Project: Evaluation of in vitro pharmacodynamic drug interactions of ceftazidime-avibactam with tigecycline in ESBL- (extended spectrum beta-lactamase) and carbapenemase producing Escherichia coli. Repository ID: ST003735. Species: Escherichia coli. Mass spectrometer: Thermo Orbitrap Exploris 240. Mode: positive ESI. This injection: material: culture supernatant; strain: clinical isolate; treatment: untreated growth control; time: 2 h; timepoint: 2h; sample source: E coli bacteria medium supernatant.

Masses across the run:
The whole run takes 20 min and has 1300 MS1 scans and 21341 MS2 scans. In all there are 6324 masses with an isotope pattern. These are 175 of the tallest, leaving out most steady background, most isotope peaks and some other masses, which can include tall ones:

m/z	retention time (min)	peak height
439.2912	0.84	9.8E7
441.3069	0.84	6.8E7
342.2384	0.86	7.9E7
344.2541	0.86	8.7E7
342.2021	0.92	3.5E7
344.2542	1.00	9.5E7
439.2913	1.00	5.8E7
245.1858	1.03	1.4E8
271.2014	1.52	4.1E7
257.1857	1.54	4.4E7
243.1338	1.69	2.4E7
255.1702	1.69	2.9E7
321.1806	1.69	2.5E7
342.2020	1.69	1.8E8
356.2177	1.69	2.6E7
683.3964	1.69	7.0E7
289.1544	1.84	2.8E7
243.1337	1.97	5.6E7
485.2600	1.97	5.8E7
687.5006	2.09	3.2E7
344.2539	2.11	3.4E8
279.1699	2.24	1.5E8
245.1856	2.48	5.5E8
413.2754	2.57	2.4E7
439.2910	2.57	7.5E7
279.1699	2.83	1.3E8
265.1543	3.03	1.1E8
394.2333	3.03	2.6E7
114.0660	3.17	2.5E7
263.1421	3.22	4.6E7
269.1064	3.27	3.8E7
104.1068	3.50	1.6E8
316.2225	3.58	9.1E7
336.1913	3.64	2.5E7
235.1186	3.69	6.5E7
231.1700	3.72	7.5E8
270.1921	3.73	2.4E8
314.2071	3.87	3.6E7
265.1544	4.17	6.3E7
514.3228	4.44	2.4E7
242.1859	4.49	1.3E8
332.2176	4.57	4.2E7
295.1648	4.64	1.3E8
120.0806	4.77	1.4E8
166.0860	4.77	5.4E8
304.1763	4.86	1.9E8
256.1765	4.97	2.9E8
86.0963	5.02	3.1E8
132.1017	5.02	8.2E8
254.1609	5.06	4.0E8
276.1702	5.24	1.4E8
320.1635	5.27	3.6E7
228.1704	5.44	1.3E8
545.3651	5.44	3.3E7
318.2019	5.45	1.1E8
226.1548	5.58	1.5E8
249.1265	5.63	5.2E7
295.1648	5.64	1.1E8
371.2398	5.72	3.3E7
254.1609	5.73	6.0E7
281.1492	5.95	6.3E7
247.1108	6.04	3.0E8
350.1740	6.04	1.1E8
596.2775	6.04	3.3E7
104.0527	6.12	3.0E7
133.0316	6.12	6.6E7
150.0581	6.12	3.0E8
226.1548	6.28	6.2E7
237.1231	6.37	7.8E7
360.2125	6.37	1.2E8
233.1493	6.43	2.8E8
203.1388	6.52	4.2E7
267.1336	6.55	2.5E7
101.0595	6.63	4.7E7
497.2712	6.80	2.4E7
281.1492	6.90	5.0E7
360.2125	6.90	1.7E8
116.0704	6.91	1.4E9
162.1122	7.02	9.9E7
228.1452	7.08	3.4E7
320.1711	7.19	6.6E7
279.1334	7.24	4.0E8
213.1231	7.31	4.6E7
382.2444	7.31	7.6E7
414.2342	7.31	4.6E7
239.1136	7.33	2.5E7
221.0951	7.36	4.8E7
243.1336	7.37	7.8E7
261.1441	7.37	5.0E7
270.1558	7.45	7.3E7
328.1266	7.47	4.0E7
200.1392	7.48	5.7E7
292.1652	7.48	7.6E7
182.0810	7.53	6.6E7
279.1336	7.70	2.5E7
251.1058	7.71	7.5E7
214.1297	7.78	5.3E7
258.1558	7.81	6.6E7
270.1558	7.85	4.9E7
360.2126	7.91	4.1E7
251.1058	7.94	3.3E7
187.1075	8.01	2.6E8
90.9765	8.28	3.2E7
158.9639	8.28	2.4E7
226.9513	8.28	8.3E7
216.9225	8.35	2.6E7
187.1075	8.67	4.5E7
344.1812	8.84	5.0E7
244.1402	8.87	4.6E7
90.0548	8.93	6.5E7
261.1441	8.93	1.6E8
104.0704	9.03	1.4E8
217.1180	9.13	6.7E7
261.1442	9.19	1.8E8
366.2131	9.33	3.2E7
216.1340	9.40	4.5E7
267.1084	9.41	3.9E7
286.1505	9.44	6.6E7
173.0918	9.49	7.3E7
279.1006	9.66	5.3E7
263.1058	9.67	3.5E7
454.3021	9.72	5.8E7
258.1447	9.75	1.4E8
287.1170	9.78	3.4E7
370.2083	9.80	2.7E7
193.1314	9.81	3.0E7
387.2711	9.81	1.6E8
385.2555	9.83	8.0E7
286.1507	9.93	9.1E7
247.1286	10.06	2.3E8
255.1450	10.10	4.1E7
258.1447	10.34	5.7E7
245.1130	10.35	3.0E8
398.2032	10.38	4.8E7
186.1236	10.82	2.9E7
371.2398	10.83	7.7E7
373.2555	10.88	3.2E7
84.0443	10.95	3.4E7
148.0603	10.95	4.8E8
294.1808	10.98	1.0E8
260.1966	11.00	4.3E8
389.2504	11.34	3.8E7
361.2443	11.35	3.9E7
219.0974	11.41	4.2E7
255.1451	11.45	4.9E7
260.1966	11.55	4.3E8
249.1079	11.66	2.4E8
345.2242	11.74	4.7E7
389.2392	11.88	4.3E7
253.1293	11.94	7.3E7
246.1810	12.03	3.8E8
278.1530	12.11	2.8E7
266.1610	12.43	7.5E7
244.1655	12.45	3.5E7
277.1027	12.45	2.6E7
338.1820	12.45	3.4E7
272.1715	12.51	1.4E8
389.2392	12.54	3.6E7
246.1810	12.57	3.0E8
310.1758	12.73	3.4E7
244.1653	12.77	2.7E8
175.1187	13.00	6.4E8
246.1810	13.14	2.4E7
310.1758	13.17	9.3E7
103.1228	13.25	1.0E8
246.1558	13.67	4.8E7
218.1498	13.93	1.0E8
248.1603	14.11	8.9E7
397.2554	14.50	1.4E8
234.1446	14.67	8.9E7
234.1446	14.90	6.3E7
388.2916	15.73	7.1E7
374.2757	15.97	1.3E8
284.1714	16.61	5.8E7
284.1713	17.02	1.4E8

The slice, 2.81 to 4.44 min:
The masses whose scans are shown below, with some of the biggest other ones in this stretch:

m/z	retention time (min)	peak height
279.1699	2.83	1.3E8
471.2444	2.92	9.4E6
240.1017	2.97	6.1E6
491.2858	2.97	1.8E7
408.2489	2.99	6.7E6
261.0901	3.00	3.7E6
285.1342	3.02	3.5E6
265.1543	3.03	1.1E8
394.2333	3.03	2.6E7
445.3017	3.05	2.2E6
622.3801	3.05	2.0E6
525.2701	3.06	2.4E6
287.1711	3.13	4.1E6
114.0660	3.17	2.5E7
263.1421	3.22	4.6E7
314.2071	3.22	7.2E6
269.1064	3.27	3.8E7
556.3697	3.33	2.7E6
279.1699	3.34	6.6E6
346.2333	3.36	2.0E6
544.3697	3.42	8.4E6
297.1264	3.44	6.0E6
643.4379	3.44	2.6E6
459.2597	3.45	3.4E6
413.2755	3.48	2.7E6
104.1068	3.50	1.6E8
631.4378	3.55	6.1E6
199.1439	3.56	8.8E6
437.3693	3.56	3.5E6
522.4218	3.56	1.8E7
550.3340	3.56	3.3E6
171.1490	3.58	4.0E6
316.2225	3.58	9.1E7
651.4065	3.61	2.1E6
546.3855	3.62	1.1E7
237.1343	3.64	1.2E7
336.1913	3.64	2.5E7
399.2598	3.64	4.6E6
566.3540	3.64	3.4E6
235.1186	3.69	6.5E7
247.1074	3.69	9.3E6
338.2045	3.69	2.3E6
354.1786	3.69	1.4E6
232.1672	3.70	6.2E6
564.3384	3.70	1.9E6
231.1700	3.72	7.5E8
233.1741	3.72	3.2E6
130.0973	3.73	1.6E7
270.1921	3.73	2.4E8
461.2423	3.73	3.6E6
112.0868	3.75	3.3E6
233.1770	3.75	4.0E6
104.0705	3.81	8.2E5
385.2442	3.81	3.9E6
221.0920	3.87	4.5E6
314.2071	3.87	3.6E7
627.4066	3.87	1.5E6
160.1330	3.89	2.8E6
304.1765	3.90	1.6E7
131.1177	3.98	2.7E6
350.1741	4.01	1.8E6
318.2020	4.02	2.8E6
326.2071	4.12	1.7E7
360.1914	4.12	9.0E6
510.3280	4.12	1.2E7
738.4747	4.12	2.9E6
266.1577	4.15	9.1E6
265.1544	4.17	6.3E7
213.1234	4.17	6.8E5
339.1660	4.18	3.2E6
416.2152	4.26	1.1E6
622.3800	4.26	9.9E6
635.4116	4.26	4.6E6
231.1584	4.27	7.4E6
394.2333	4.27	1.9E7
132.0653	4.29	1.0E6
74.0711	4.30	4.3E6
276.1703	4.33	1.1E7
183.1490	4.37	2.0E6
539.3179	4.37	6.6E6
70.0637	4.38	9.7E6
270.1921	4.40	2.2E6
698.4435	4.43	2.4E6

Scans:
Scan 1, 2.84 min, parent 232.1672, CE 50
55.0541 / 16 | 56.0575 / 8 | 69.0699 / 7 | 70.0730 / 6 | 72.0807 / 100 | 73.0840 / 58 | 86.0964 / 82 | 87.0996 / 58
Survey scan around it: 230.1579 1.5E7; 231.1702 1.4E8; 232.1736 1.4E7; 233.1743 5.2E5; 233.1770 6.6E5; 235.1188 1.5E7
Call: Small ions: 86.0964 C5H12N+, 72.0807 C4H10N+, 69.0699 C5H9+, 55.0541 C4H7+. Commonly read as 86.0964 (leucine or isoleucine immonium), though other structures fit. No confident formula. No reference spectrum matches. The spectrum may be mixed.

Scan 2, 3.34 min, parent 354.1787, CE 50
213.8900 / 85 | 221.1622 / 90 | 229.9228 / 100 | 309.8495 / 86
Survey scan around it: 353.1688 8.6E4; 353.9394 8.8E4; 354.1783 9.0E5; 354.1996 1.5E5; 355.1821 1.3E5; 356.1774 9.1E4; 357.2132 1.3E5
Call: Composition C15H29KN3O4+; not identified further. This ion alone may not settle the call. Some main peaks are unassigned, so the spectrum may be mixed.

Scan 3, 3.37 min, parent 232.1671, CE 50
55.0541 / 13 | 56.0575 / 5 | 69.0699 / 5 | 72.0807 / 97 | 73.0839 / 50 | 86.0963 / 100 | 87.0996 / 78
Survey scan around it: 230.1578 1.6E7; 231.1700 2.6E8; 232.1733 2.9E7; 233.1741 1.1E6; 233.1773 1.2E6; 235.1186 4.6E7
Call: Small ions: 86.0963 C5H12N+, 72.0807 C4H10N+, 55.0541 C4H7+. Commonly read as 86.0963 (leucine or isoleucine immonium), though other structures fit. No confident formula. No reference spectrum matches. The spectrum may be mixed.

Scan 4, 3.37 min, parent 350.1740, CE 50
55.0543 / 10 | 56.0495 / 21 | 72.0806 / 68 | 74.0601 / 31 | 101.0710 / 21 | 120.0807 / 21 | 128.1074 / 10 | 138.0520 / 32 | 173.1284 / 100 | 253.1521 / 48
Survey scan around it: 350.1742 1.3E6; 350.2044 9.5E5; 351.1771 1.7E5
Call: Tentative composition C14H28N3O5S+. Confidence 0.57.
Annotated peaks: 55.0543 C4H7+; 56.0495 C3H6N+; 72.0806 C4H10N+; 74.0601 C3H8NO+; 101.0710 C4H9N2O+; 120.0807 C8H10N+; 128.1074 C7H14NO+; 173.1284 C8H17N2O2+

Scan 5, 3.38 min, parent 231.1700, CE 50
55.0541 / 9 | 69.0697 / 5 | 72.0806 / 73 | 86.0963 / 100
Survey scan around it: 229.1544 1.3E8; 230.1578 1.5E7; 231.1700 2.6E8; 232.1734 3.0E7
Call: [M+H]+ of C11H22N2O3; a weak lead is ValylIsoleucine, CCC(C)C(NC(=O)C(N)C(C)C)C(=O)O or something close to it. Confidence 0.55.
Annotated peaks: 55.0541 C4H7+; 69.0697 C5H9+; 72.0806 C4H10N+; 86.0963 C5H12N+

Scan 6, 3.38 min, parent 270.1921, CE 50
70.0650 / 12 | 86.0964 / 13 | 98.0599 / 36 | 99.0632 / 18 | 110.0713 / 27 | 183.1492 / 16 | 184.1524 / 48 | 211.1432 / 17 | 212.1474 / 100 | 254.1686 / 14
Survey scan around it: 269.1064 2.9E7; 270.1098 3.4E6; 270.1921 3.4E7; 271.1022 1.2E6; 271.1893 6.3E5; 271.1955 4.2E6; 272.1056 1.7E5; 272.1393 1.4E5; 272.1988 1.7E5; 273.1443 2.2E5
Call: Composition C12H24N5O2+; not identified further. A better scan would help confirm this. Some main peaks are unassigned, so the spectrum may be mixed.

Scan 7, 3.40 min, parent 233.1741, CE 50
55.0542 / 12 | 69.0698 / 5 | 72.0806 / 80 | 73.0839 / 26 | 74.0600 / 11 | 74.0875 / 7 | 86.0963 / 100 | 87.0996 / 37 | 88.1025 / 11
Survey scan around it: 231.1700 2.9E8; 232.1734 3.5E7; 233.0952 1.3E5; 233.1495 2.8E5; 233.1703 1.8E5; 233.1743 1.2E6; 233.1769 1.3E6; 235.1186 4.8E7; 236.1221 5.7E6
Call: Small ions: 86.0963 C5H12N+, 72.0806 C4H10N+, 55.0542 C4H7+. Commonly read as 86.0963 (leucine or isoleucine immonium), though other structures fit. No confident formula. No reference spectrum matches. The spectrum may be mixed.

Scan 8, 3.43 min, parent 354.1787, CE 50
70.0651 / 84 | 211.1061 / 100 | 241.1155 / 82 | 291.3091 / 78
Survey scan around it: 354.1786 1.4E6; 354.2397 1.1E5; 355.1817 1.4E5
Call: Composition C15H29KN3O4+; not identified further. This ion alone may not settle the call.

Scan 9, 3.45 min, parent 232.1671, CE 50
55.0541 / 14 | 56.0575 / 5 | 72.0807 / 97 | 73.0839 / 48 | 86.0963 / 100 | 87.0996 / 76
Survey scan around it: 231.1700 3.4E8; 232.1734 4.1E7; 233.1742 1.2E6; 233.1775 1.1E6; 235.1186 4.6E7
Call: Small ions: 86.0963 C5H12N+, 72.0807 C4H10N+, 55.0541 C4H7+. Commonly read as 86.0963 (leucine or isoleucine immonium), though other structures fit. No confident formula. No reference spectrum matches. The spectrum may be mixed.

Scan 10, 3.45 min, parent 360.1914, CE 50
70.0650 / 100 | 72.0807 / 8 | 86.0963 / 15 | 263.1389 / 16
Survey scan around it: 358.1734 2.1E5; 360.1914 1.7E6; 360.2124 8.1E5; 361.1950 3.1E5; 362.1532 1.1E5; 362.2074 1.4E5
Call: [M+H]+ of C19H25N3O4; probably Pro-Pro-Phe, O=C(O)C(Cc1ccccc1)NC(=O)C1CCCN1C(=O)C1CCCN1 or a near isomer. Confidence 0.73.
Annotated peaks: 70.0650 C4H8N+; 72.0807 C4H10N+; 86.0963 C5H12N+; 263.1389 C14H19N2O3+

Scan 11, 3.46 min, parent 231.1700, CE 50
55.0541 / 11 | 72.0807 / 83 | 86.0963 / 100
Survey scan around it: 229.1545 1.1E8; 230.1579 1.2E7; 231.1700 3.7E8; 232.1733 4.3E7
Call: [M+H]+ of C11H22N2O3; a weak lead is ValylIsoleucine, CCC(C)C(NC(=O)C(N)C(C)C)C(=O)O or something close to it. Confidence 0.55.
Annotated peaks: 55.0541 C4H7+; 72.0807 C4H10N+; 86.0963 C5H12N+

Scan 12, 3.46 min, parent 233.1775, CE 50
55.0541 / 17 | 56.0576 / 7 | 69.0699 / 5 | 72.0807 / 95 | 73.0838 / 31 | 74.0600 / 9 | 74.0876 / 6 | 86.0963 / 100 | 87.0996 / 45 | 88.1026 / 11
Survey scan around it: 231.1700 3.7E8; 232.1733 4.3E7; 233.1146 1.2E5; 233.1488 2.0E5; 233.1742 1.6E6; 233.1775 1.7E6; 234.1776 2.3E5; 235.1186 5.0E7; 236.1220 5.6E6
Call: Small ions: 86.0963 C5H12N+, 72.0807 C4H10N+, 69.0699 C5H9+, 55.0541 C4H7+. Commonly read as 86.0963 (leucine or isoleucine immonium), though other structures fit. No confident formula. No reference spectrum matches. The spectrum may be mixed.

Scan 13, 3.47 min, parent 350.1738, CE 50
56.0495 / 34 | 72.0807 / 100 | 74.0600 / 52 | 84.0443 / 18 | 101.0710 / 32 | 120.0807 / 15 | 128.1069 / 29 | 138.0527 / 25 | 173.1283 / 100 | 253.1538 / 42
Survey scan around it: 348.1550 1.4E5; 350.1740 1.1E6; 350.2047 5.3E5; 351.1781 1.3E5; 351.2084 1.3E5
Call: [M+H]+ of C14H27N3O5S; a weak lead is Thr-Val-Met, CSCCC(NC(=O)C(NC(=O)C(N)C(C)O)C(C)C)C(=O)O or something close to it. Confidence 0.65. Class: Carboxylic acids and derivatives.
Annotated peaks: 56.0495 C3H6N+; 72.0807 C4H10N+; 74.0600 C3H8NO+; 84.0443 C4H6NO+; 101.0710 C4H9N2O+; 120.0807 C8H10N+; 128.1069 C7H14NO+; 173.1283 C8H17N2O2+; 253.1538 C13H21N2O3+

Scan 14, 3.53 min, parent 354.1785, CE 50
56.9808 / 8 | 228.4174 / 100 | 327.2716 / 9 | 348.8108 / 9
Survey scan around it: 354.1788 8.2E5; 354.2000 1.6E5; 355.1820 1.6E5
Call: Composition C15H29KN3O4+; not identified further. This ion alone may not settle the call. Some main peaks are unassigned, so the spectrum may be mixed.

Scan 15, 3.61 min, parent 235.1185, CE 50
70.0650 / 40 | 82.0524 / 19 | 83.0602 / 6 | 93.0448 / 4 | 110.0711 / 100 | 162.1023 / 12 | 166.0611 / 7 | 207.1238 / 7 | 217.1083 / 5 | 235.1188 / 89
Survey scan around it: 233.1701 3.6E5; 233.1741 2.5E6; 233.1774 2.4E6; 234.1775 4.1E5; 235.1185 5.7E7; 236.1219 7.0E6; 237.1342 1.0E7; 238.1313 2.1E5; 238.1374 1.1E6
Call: Neutral formula C11H14N4O2 ([M+H]+); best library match Cyclo(his-pro), SMILES O=C1NC(Cc2cnc[nH]2)C(=O)N2CCCC12.
Annotated peaks: 70.0650 C4H8N+; 83.0602 C4H7N2+; 93.0448 C5H5N2+; 110.0711 C5H8N3+; 162.1023 C9H12N3+; 166.0611 C7H8N3O2+; 207.1238 C10H15N4O+; 217.1083 C11H13N4O+; 235.1188 C11H15N4O2+ precursor

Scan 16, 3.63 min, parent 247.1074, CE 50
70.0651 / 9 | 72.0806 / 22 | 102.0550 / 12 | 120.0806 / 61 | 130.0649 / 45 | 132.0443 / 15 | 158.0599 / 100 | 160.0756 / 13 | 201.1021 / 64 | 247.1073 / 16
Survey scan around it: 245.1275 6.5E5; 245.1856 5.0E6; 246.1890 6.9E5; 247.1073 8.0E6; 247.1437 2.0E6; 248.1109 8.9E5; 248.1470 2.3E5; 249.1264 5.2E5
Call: C13H15N2O3+; most likely C13H14N2O3 as [M+H]+. No structure assigned. Confidence 0.73.
Annotated peaks: 70.0651 C4H8N+; 72.0806 C4H10N+; 102.0550 C4H8NO2+; 120.0806 C8H10N+; 130.0649 C9H8N+; 132.0443 C8H6NO+; 158.0599 C10H8NO+; 160.0756 C10H10NO+; 201.1021 C12H13N2O+; 247.1073 C13H15N2O3+ precursor
Chance of each structure for C13H14N2O3 [M+H]+: CC1NC(C(=O)O)CC12C(=O)Nc1ccccc12 (in silico), p=0.15; none of these, p=0.85

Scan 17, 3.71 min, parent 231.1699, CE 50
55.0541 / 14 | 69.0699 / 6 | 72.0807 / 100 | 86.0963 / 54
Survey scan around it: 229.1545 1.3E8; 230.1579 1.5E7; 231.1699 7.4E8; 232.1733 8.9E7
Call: Composition C11H23N2O3+; not identified further. Confidence 1.00.
Annotated peaks: 55.0541 C4H7+; 69.0699 C5H9+; 72.0807 C4H10N+; 86.0963 C5H12N+

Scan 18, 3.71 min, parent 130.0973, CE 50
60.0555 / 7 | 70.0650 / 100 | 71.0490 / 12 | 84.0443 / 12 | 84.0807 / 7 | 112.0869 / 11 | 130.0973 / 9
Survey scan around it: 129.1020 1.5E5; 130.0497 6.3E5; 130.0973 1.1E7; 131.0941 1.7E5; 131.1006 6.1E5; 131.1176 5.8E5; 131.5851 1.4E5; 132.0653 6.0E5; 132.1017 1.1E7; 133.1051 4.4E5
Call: C5H12N3O+; most likely C5H11N3O as [M+H]+. No structure assigned. Confidence 0.87.
Annotated peaks: 70.0650 C4H8N+; 71.0490 C4H7O+; 84.0443 C4H6NO+; 112.0869 C5H10N3+; 130.0973 C5H12N3O+ precursor
Chance of each structure for C5H11N3O [M+H]+: 4-guanidinobutanal, N=C(N)NCCCC=O, p=0.30; 2-hydroxypyrrolidine-1-carboximidamide, N=C(N)N1CCCC1O, p=0.15; none of these, p=0.55

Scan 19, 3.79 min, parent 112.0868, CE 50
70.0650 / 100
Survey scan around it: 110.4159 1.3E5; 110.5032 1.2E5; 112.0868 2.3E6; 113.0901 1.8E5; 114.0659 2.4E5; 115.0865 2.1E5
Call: Comes out with scan 18, and together they fit one molecule, C5H11N3O, as [M+H]+ there and [M+H-H2O]+ here. So this ion is probably C5H10N3+.
Annotated peaks: 70.0650 C4H8N+

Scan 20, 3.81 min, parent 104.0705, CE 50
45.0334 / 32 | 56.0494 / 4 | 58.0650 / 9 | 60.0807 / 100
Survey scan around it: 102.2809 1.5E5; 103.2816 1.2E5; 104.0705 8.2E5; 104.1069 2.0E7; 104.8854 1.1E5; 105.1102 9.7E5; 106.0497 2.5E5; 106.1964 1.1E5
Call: C4H10NO2+; most likely C4H9NO2 as [M+H]+. No structure assigned. Confidence 0.96.
Annotated peaks: 45.0334 C2H5O+; 56.0494 C3H6N+; 58.0650 C3H8N+; 60.0807 C3H10N+
Chance of each structure: 3-aminoisobutanoic acid, CC(CN)C(=O)O as [M+H]+, p=0.10; carboxy(trimethyl)azanium, C[N+](C)(C)C(=O)O as [M]+, p=0.06; gamma-Aminobutyric acid, NCCCC(=O)O as [M+H]+, p=0.04; none of these, p=0.80

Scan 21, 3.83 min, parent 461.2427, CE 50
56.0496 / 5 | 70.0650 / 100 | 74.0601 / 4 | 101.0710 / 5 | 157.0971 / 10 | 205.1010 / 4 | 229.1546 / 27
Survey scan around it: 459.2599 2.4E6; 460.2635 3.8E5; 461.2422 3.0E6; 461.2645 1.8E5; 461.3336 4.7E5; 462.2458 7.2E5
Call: Composition C20H37N4O6S+; not identified further. Confidence 1.00.
Annotated peaks: 56.0496 C3H6N+; 70.0650 C4H8N+; 74.0601 C3H8NO+; 101.0710 C4H9N2O+; 157.0971 C7H13N2O2+; 229.1546 C11H21N2O3+

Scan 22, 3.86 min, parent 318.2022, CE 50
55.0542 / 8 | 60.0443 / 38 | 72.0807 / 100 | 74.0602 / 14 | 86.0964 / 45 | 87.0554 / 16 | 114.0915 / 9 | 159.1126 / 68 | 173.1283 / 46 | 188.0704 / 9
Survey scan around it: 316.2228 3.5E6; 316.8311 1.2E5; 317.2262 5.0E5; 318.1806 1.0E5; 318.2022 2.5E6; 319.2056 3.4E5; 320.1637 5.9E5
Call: C14H28N3O5+; most likely C14H27N3O5 as [M+H]+. No structure assigned. Confidence 1.00.
Annotated peaks: 55.0542 C4H7+; 60.0443 C2H6NO+; 72.0807 C4H10N+; 74.0602 C3H8NO+; 86.0964 C5H12N+; 87.0554 C3H7N2O+; 114.0915 C6H12NO+; 159.1126 C7H15N2O2+; 173.1283 C8H17N2O2+
Chance of each structure for C14H27N3O5 [M+H]+: Ser-Val-Leu, CC(C)CC(NC(=O)C(NC(=O)C(N)CO)C(C)C)C(=O)O, p=0.12; Ser-Leu-Val, CC(C)CC(NC(=O)C(N)CO)C(=O)NC(C(=O)O)C(C)C, p=0.06; Ser-Val-Ile, CCC(C)C(NC(=O)C(NC(=O)C(N)CO)C(C)C)C(=O)O, p=0.04; none of these, p=0.78

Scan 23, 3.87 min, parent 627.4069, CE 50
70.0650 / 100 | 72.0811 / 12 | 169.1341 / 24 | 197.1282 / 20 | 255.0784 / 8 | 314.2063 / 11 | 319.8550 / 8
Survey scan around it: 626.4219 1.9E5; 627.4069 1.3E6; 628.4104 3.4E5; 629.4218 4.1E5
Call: Composition C30H55N6O8+; not identified further. Confidence 0.99.
Annotated peaks: 70.0650 C4H8N+; 72.0811 C4H10N+; 169.1341 C9H17N2O+; 197.1282 C10H17N2O2+; 314.2063 C15H28N3O4+

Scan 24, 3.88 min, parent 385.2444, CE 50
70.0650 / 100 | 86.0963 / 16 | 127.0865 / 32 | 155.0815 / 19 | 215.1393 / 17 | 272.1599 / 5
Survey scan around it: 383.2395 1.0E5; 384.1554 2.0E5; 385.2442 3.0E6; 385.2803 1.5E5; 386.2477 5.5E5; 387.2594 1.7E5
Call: C18H33N4O5+; most likely C18H32N4O5 as [M+H]+. No structure assigned. Confidence 1.00.
Annotated peaks: 70.0650 C4H8N+; 86.0963 C5H12N+; 127.0865 C6H11N2O+; 155.0815 C7H11N2O2+; 215.1393 C10H19N2O3+; 272.1599 C12H22N3O4+
Chance of each structure for C18H32N4O5 [M+H]+: CCC(C)C(N)C(=O)NCC(=O)N1CCCC1C(=O)NC(C(=O)O)C(C)C (in silico), p=0.12; none of these, p=0.88

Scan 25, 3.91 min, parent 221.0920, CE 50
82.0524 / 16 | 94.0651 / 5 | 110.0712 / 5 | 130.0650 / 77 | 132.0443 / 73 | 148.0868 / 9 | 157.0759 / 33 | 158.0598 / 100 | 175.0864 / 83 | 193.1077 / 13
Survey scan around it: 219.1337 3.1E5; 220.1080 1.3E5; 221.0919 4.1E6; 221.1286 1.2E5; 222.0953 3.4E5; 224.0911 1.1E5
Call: C11H13N2O3+; most likely C11H12N2O3 as [M+H]+. No structure assigned. Confidence 0.94.
Annotated peaks: 94.0651 C6H8N+; 130.0650 C9H8N+; 132.0443 C8H6NO+; 157.0759 C10H9N2+; 158.0598 C10H8NO+; 175.0864 C10H11N2O+
Chance of each structure for C11H12N2O3 [M+H]+: Oxindolylalanine, NC(CC1C(=O)Nc2ccccc21)C(=O)O, p=0.49; O=C(O)C1CC2c3ccccc3NOC2N1, p=0.04; 2-(3-amino-2-oxo-3,4-dihydro-1H-quinolin-4-yl)acetic acid, NC1C(=O)Nc2ccccc2C1CC(=O)O, p=0.04; O=C(O)C1CC2(O)c3ccccc3NC2N1, p=0.03; none of these, p=0.40

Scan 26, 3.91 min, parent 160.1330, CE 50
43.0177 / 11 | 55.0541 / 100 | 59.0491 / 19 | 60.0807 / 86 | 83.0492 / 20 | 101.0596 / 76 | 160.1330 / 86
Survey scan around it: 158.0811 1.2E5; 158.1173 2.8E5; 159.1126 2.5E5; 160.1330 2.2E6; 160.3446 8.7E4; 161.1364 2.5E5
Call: Composition C8H18NO2+; not identified further. Confidence 1.00.
Annotated peaks: 43.0177 C2H3O+; 55.0541 C4H7+; 59.0491 C3H7O+; 60.0807 C3H10N+; 83.0492 C5H7O+; 101.0596 C5H9O2+; 160.1330 C8H18NO2+ precursor

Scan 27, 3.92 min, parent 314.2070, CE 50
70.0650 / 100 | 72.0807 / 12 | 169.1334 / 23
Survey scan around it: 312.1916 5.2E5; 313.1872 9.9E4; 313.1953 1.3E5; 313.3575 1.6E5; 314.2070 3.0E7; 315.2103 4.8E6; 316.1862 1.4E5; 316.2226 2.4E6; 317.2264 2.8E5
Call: [M+H]+ of C15H27N3O4; a weak lead is Pro-Val-Val, CC(C)C(NC(=O)C(NC(=O)C1CCCN1)C(C)C)C(=O)O or something close to it. Confidence 0.67.
Annotated peaks: 70.0650 C4H8N+; 72.0807 C4H10N+; 169.1334 C9H17N2O+

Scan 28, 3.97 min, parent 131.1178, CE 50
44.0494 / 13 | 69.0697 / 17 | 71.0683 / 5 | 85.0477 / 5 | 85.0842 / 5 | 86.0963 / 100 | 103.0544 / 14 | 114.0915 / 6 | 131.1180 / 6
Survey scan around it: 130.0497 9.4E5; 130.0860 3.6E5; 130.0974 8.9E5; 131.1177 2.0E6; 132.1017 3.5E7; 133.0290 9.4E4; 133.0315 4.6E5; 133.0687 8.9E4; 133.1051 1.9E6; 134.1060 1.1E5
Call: C6H15N2O+; most likely C6H14N2O as [M+H]+. No structure assigned. Confidence 0.97.
Annotated peaks: 44.0494 C2H6N+; 69.0697 C5H9+; 86.0963 C5H12N+; 114.0915 C6H12NO+; 131.1180 C6H15N2O+ precursor
Chance of each structure for C6H14N2O [M+H]+: N-(5-aminopentyl)formamide, NCCCCCNC=O, p=0.32; N-(1-aminopentyl)formamide, CCCCC(N)NC=O, p=0.04; none of these, p=0.64

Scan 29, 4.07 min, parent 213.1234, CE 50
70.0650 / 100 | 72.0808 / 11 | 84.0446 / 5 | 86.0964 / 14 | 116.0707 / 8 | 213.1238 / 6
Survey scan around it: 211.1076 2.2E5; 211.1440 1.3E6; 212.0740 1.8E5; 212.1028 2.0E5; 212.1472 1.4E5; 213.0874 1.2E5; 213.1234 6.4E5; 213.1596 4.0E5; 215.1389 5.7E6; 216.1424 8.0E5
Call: C10H17N2O3+; most likely C10H16N2O3 as [M+H]+. No structure assigned. Confidence 1.00.
Annotated peaks: 70.0650 C4H8N+; 72.0808 C4H10N+; 84.0446 C4H6NO+; 86.0964 C5H12N+; 116.0707 C5H10NO2+; 213.1238 C10H17N2O3+ precursor
Chance of each structure for C10H16N2O3 [M+H]+: Pro-Pro, O=C(O)C1CCCN1C(=O)C1CCCN1, p=0.56; none of these, p=0.44

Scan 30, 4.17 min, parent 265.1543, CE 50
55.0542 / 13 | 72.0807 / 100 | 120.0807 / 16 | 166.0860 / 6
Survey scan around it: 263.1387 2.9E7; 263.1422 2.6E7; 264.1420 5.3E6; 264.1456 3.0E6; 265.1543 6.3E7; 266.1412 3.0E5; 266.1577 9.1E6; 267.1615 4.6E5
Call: Composition C14H21N2O3+; not identified further. Confidence 1.00.
Annotated peaks: 55.0542 C4H7+; 72.0807 C4H10N+; 120.0807 C8H10N+; 166.0860 C9H12NO2+

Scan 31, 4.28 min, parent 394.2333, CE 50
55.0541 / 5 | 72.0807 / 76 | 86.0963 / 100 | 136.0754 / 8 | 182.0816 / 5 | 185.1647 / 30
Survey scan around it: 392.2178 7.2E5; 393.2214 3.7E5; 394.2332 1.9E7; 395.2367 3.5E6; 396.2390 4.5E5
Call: [M+H]+ of C20H31N3O5; a weak lead is Leu-Val-Tyr, CC(C)CC(N)C(=O)NC(C(=O)NC(Cc1ccc(O)cc1)C(=O)O)C(C)C or something close to it. Confidence 0.53. Class: Polypeptides.
Annotated peaks: 55.0541 C4H7+; 72.0807 C4H10N+; 86.0963 C5H12N+; 136.0754 C8H10NO+; 182.0816 C9H12NO3+; 185.1647 C10H21N2O+
Chance of each structure for C20H31N3O5 [M+H]+: Leu-Val-Tyr, CC(C)CC(N)C(=O)NC(C(=O)NC(Cc1ccc(O)cc1)C(=O)O)C(C)C, p=0.41; Ile-Val-Tyr, CCC(C)C(N)C(=O)NC(C(=O)NC(Cc1ccc(O)cc1)C(=O)O)C(C)C, p=0.12; none of these, p=0.47

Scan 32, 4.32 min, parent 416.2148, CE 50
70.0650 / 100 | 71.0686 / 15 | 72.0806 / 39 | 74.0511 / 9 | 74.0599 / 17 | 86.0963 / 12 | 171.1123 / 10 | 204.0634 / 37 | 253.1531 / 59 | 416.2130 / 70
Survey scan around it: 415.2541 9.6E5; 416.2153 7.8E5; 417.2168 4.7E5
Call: Appears at about the same time as scan 31, and the two masses fit one molecule, C20H31N3O5, as [M+H]+ there and [M+Na]+ here. Going by this scan only: Small ions: 171.1123 C8H15N2O2+, 86.0963 C5H12N+, 74.0599 C3H8NO+, 72.0806 C4H10N+, 70.0650 C4H8N+. Commonly read as 70.0650 (proline immonium), though other structures fit. No confident formula. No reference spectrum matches.

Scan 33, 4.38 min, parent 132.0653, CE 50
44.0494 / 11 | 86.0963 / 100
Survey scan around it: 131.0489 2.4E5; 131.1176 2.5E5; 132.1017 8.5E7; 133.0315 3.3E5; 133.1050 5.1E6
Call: Composition C5H10NO3+; not identified further. Some main peaks are unassigned, so the spectrum may be mixed. The spectrum may be mixed.

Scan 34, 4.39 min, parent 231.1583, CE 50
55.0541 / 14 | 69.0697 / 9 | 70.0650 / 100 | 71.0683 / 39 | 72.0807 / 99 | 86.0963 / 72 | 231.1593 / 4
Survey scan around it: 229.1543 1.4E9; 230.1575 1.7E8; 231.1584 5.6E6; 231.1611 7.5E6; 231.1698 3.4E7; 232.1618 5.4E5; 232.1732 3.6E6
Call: Small ions: 86.0963 C5H12N+, 72.0807 C4H10N+, 70.0650 C4H8N+, 69.0697 C5H9+, 55.0541 C4H7+. Commonly read as 86.0963 (leucine or isoleucine immonium), 70.0650 (proline immonium), though other structures fit. No confident formula. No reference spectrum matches. The spectrum may be mixed.

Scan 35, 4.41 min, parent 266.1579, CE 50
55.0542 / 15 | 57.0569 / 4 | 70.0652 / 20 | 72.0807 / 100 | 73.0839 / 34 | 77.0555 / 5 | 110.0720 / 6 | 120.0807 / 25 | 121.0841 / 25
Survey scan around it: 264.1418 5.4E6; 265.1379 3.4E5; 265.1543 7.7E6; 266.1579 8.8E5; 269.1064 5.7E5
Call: C14H21N2O3+; most likely C14H20N2O3 as [M+H]+. No structure assigned. What was isolated is the M+1 isotope of that ion. Confidence 0.74.

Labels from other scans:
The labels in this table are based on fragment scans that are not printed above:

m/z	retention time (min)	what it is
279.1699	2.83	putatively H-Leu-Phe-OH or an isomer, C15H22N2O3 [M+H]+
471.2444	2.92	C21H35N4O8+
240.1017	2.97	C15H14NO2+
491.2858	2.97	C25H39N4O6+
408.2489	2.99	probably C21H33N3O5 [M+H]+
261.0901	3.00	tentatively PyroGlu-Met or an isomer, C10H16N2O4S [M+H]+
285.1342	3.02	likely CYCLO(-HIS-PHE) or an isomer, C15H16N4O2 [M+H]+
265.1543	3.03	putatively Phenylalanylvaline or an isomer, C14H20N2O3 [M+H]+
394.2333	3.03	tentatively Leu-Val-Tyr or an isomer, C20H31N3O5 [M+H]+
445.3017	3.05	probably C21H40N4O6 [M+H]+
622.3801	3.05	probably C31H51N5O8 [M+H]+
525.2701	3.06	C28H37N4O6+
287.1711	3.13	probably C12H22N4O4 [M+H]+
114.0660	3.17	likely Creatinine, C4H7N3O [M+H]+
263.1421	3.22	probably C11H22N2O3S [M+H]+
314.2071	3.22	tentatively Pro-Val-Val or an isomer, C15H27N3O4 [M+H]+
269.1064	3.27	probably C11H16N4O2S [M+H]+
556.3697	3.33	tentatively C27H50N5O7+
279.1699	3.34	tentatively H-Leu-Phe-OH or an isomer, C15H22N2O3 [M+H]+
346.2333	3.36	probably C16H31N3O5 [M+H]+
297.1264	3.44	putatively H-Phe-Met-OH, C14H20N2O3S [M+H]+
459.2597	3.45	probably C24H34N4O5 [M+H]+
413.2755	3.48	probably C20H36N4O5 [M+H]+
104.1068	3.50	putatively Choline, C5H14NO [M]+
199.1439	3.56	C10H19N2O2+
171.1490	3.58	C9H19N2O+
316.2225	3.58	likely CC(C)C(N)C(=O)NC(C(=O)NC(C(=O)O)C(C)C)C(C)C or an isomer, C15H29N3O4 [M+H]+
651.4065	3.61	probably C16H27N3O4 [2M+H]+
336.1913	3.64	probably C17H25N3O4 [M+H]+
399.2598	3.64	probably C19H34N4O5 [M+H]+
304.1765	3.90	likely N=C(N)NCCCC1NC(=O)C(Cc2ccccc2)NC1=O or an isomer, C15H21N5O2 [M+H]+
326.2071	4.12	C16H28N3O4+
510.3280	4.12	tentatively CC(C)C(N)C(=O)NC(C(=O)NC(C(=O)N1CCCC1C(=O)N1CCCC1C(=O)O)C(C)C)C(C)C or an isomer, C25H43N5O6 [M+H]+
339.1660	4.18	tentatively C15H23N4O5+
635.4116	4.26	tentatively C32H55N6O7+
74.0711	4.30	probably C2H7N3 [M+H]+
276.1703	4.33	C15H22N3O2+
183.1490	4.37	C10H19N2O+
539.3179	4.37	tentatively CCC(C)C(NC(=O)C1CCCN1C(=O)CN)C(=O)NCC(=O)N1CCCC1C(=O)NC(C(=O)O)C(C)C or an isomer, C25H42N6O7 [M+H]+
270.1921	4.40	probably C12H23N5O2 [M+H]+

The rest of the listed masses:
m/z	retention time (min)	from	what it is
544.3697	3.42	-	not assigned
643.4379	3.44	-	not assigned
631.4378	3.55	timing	probably [2M+H]+ of the molecule that gives 316.2225 (likely CC(C)C(N)C(=O)NC(C(=O)NC(C(=O)O)C(C)C)C(C)C or an isomer)
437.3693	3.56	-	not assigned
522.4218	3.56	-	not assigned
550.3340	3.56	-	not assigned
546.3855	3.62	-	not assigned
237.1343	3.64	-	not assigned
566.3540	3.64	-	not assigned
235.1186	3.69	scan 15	putatively Cyclo(his-pro), C11H14N4O2 [M+H]+
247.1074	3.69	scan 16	probably C13H14N2O3 [M+H]+
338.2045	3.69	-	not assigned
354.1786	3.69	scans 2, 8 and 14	probably C15H29KN3O4+ (the spectrum may be mixed)
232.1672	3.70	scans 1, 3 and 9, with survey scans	probably an isotope peak of 231.1700
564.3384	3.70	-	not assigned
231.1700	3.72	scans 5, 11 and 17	tentatively ValylIsoleucine or an isomer, C11H22N2O3 [M+H]+
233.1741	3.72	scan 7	not assigned
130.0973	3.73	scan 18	probably C5H11N3O [M+H]+
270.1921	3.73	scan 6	probably C12H24N5O2+ (the spectrum may be mixed)
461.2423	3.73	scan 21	C20H37N4O6S+
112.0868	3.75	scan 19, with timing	probably [M+H-H2O]+ of the molecule that gives 130.0973 (C5H11N3O)
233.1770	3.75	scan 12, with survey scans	probably an isotope peak of 231.1700
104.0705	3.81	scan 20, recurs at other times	probably C4H9NO2 [M+H]+ (perhaps background, or a peak's tail)
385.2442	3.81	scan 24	probably C18H32N4O5 [M+H]+
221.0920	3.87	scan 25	probably C11H12N2O3 [M+H]+
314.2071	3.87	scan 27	tentatively Pro-Val-Val or an isomer, C15H27N3O4 [M+H]+
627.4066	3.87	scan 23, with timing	probably [2M+H]+ of the molecule that gives 314.2071 (tentatively Pro-Val-Val or an isomer)
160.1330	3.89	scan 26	C8H18NO2+
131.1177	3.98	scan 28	probably C6H14N2O [M+H]+
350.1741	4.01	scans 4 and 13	tentatively Thr-Val-Met or an isomer, C14H27N3O5S [M+H]+
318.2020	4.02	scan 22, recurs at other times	probably C14H27N3O5 [M+H]+ (perhaps background, or a peak's tail)
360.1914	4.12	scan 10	likely Pro-Pro-Phe or an isomer, C19H25N3O4 [M+H]+
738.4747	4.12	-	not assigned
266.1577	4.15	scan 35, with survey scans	probably an isotope peak of 265.1544
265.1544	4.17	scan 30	C14H21N2O3+
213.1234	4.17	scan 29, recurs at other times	probably C10H16N2O3 [M+H]+ (perhaps background, or a peak's tail)
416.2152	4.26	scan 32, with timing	probably [M+Na]+ of the molecule that gives 394.2333 (tentatively Leu-Val-Tyr or an isomer)
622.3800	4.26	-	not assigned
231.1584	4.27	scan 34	not assigned
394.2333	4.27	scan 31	tentatively Leu-Val-Tyr or an isomer, C20H31N3O5 [M+H]+
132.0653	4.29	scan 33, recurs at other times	probably C5H10NO3+ (the spectrum may be mixed) (perhaps background, or a peak's tail)
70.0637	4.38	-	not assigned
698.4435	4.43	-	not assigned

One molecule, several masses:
- At 3.58 min, 2 masses probably come from one molecule, likely CC(C)C(N)C(=O)NC(C(=O)NC(C(=O)O)C(C)C)C(C)C or an isomer (C15H29N3O4): 316.2225 [M+H]+ and 631.4378 [2M+H]+.
- At 3.73 min, 2 masses probably come from one molecule, C5H11N3O: 130.0973 [M+H]+ and 112.0868 [M+H-H2O]+.
- At 3.87 min, 2 masses probably come from one molecule, tentatively Pro-Val-Val or an isomer (C15H27N3O4): 314.2071 [M+H]+ and 627.4066 [2M+H]+.
- At 4.27 min, 2 masses probably come from one molecule, tentatively Leu-Val-Tyr or an isomer (C20H31N3O5): 394.2333 [M+H]+ and 416.2152 [M+Na]+.